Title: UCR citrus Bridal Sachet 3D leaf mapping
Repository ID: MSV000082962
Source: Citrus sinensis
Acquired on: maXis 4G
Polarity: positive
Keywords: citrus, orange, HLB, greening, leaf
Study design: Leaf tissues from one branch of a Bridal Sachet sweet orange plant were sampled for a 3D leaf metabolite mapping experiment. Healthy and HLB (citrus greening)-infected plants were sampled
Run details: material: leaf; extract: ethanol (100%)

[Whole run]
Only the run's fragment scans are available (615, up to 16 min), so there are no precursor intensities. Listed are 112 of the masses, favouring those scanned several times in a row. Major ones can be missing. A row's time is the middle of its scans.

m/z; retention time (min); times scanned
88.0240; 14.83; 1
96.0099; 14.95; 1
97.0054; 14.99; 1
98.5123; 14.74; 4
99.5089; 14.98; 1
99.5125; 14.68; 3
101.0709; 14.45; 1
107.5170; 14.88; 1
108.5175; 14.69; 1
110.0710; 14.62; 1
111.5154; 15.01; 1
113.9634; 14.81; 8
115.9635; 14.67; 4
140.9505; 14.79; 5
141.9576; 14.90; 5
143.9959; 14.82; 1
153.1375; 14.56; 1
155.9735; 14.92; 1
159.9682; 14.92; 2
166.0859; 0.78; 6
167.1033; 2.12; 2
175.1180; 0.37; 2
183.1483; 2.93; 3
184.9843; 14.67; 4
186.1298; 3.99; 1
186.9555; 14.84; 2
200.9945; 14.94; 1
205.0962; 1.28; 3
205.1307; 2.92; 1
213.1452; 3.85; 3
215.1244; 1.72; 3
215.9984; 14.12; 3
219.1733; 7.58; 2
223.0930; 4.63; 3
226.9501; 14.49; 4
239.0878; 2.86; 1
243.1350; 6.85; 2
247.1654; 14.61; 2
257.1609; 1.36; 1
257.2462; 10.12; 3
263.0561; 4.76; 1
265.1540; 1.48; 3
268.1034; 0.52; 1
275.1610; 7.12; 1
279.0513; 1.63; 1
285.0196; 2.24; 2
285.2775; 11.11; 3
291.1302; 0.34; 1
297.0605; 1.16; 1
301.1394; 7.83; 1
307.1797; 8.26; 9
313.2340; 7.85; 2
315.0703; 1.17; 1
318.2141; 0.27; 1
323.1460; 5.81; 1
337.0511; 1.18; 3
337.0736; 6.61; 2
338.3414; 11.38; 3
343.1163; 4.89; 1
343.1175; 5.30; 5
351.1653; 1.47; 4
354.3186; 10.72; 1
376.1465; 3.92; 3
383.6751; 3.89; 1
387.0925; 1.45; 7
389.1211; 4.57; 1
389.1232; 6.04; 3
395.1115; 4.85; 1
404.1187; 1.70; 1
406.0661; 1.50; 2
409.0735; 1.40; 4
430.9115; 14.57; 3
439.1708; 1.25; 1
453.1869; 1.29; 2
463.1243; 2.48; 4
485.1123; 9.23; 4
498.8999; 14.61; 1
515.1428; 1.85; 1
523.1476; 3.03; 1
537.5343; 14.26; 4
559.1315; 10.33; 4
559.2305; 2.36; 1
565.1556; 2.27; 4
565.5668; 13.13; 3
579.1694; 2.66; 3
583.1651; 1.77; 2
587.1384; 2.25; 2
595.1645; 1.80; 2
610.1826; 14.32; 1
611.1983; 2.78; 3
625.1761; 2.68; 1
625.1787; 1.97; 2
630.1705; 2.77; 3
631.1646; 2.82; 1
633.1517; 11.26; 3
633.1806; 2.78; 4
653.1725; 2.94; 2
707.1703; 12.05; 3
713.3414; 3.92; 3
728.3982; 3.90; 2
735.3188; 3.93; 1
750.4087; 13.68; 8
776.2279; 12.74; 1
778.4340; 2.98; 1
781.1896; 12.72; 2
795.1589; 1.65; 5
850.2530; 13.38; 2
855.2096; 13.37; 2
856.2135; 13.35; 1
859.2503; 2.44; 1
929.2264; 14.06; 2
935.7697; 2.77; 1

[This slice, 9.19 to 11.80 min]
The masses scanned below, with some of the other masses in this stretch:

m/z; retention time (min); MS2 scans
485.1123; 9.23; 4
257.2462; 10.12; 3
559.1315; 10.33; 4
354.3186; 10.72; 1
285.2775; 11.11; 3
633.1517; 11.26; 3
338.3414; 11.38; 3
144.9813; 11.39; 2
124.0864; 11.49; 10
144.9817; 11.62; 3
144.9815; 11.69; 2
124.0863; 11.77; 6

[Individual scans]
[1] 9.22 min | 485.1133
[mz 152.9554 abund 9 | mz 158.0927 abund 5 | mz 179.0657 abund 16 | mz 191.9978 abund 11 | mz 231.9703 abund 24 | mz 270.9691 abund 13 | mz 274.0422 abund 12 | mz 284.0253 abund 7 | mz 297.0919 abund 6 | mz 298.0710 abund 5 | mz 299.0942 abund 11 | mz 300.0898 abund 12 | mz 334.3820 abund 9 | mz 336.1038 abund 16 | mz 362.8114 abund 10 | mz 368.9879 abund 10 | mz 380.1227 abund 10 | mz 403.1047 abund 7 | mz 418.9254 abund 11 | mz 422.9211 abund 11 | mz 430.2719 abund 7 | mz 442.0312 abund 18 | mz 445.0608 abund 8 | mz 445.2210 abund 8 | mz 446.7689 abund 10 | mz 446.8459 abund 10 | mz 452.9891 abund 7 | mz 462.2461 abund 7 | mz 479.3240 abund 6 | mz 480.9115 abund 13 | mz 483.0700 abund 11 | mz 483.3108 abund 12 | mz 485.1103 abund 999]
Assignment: Tentative composition C23H21F3N2NaO3S+. This ion alone may not settle the call.

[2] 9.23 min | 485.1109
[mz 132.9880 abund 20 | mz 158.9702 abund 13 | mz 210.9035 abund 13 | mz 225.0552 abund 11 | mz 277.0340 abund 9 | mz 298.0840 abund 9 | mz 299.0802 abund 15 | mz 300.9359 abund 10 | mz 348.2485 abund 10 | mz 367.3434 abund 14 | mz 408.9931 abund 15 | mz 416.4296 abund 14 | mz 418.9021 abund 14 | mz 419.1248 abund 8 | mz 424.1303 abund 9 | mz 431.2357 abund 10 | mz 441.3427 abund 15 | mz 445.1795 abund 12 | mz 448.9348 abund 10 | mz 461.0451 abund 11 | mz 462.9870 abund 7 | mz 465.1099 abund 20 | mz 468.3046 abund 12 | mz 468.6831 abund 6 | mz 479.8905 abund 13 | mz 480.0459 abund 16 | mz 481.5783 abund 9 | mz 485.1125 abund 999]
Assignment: Tentative composition C23H21F3N2NaO3S+. This ion alone may not settle the call.

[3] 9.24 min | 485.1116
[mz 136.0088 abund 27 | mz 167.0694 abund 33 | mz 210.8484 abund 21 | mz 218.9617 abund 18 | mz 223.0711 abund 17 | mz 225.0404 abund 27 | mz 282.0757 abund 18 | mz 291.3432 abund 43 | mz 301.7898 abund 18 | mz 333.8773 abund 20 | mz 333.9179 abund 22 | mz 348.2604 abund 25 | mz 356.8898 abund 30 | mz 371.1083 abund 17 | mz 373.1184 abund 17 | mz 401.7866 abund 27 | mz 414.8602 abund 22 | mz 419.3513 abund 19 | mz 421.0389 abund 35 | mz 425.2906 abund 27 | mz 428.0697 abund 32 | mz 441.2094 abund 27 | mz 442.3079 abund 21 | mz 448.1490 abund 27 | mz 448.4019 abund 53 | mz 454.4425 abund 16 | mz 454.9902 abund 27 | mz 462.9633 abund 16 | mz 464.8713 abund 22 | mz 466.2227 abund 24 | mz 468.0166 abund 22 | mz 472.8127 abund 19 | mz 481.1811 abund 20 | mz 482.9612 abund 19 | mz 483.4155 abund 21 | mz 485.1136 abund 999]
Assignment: Tentative composition C23H21F3N2NaO3S+. This ion alone may not settle the call.

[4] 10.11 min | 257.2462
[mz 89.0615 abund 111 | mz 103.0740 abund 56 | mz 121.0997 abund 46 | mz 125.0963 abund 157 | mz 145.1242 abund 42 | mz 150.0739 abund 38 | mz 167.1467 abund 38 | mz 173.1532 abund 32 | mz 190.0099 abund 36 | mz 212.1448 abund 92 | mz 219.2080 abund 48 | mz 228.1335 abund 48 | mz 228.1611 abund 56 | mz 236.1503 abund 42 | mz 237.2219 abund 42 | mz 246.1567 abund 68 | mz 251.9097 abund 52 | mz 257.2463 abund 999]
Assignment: Ion formula C16H33O2+; adduct and structure open. A better scan would help confirm this.

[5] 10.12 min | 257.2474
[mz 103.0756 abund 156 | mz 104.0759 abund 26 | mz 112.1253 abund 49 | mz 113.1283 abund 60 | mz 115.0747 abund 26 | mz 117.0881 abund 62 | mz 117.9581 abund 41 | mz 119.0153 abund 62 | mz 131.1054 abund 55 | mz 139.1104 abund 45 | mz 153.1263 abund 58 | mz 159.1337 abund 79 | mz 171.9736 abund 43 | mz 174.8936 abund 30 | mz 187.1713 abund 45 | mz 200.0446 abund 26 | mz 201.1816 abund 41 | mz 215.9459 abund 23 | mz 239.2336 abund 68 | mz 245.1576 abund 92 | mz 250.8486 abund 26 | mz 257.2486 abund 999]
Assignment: C16H33O2+; most likely C16H32O2 as [M+H]+. No structure assigned.

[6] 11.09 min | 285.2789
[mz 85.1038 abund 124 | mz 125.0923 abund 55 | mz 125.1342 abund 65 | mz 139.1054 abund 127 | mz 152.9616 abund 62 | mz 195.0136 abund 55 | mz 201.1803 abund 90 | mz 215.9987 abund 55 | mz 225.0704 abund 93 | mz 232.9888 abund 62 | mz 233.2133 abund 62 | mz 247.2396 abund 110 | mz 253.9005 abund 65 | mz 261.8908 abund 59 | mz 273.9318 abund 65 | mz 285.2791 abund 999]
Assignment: Ion formula C18H37O2+; adduct and structure open. A better scan would help confirm this.

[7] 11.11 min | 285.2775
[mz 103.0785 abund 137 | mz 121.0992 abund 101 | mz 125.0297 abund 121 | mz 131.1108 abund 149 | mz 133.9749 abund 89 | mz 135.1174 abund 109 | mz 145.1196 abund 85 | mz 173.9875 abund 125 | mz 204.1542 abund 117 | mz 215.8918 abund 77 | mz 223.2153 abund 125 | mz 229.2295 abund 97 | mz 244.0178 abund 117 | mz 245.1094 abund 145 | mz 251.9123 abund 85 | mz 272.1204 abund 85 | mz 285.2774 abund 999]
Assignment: Tentative composition C18H37O2+. A better scan would help confirm this.

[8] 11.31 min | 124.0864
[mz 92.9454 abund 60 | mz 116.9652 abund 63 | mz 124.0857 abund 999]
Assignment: Tentative composition C6H10N3+. A better scan would help confirm this.

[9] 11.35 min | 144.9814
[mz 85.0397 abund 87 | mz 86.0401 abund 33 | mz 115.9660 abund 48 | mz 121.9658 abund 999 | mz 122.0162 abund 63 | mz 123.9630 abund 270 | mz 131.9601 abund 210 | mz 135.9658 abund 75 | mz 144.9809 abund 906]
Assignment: Likely inorganic or metal-containing ion. (p = 0.80)

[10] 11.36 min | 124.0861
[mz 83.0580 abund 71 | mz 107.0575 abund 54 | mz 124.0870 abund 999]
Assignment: Ion formula C6H10N3+; adduct and structure open. A better scan would help confirm this.

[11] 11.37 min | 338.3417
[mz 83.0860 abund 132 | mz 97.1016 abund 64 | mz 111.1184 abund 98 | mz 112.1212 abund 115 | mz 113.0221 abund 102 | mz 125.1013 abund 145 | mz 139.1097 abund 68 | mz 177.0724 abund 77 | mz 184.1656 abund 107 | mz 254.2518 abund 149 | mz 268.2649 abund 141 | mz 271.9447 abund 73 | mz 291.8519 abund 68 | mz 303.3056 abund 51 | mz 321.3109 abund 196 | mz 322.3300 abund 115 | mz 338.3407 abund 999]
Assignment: A weak lead: FA 22:1 amide, C22H43NO, [M+H]+.

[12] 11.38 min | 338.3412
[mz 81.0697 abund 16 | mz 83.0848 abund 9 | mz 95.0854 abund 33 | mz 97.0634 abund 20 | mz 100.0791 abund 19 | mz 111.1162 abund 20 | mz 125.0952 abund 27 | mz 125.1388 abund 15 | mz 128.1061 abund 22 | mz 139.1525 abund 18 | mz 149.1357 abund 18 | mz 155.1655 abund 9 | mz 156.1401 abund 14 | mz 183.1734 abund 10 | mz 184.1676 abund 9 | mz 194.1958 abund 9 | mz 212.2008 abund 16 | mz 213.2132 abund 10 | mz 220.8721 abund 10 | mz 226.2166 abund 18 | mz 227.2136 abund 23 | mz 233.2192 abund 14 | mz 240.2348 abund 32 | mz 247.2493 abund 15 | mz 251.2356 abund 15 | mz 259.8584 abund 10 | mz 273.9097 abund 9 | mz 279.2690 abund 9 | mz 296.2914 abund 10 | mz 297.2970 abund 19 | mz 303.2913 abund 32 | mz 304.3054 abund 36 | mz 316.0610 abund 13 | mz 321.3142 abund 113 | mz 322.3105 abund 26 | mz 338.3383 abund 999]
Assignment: A weak lead: FA 22:1 amide, C22H43NO, [M+H]+. (p = 0.58).
Peak formulas, by exact mass:
- 81.0697 C6H9+
- 83.0848 C6H11+
- 95.0854 C7H11+
- 97.0634 C6H9O+
- 111.1162 C8H15+
- 125.0952 C8H13O+
- 128.1061 C7H14NO+
- 183.1734 C12H23O+
- 184.1676 C11H22NO+
- 212.2008 C13H26NO+
- 226.2166 C14H28NO+
- 251.2356 C17H31O+ loss of C5H13N
- 279.2690 C19H35O+ loss of C3H9N
- 296.2914 C19H38NO+ loss of C3H6
- 321.3142 C22H41O+ loss of NH3
- 322.3105 C21H40NO+ loss of CH4
- 338.3383 precursor

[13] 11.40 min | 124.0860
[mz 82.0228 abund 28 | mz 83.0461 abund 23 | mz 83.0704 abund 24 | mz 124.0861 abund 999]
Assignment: Ion formula C6H10N3+; adduct and structure open. A better scan would help confirm this.

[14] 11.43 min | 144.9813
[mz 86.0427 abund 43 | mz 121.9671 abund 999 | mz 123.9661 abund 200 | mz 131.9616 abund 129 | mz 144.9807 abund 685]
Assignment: Likely inorganic or metal-containing ion. (p = 0.80)

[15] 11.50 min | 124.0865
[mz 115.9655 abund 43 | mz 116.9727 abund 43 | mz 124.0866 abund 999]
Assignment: Tentative composition C6H10N3+. A better scan would help confirm this.

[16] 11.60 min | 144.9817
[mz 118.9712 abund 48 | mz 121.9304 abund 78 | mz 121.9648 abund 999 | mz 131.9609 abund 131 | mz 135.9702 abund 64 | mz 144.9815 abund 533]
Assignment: Tentative composition C5H2N2NaS+. A better scan would help confirm this. Some main peaks are unassigned, so the spectrum may be mixed.

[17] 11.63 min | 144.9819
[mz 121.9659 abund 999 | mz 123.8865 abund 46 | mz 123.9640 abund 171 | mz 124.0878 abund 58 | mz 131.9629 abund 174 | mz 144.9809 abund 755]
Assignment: Likely inorganic or metal-containing ion. (p = 0.80)

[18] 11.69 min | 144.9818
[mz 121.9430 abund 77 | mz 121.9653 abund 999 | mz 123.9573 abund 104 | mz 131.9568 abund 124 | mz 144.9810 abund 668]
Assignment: Likely inorganic or metal-containing ion. (p = 0.80)

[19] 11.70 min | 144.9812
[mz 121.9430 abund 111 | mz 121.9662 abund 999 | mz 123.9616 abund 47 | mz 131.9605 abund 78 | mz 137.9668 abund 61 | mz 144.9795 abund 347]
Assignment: Likely inorganic or metal-containing ion. (p = 0.80)

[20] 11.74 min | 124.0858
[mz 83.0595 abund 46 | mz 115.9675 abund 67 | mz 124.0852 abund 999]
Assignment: Tentative composition C6H10N3+. A better scan would help confirm this.

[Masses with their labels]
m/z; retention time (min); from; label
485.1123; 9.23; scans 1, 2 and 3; tentatively C23H21F3N2NaO3S+
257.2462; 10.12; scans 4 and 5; probably C16H32O2 [M+H]+
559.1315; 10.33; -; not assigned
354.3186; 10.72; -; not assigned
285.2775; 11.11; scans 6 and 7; probably C18H37O2+
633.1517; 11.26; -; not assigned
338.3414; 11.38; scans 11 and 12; tentatively FA 22:1 amide, C22H43NO [M+H]+, usually a lab contaminant
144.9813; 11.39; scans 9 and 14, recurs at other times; probably an inorganic or metal-containing ion (perhaps background, or a peak's tail)
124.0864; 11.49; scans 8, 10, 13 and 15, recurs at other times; tentatively C6H10N3+ (perhaps background, or a peak's tail)
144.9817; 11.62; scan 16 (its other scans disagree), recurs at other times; tentatively C5H2N2NaS+ (the spectrum may be mixed) (perhaps background, or a peak's tail)
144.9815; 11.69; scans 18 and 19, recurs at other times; probably an inorganic or metal-containing ion (perhaps background, or a peak's tail)
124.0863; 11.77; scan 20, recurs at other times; tentatively C6H10N3+ (perhaps background, or a peak's tail)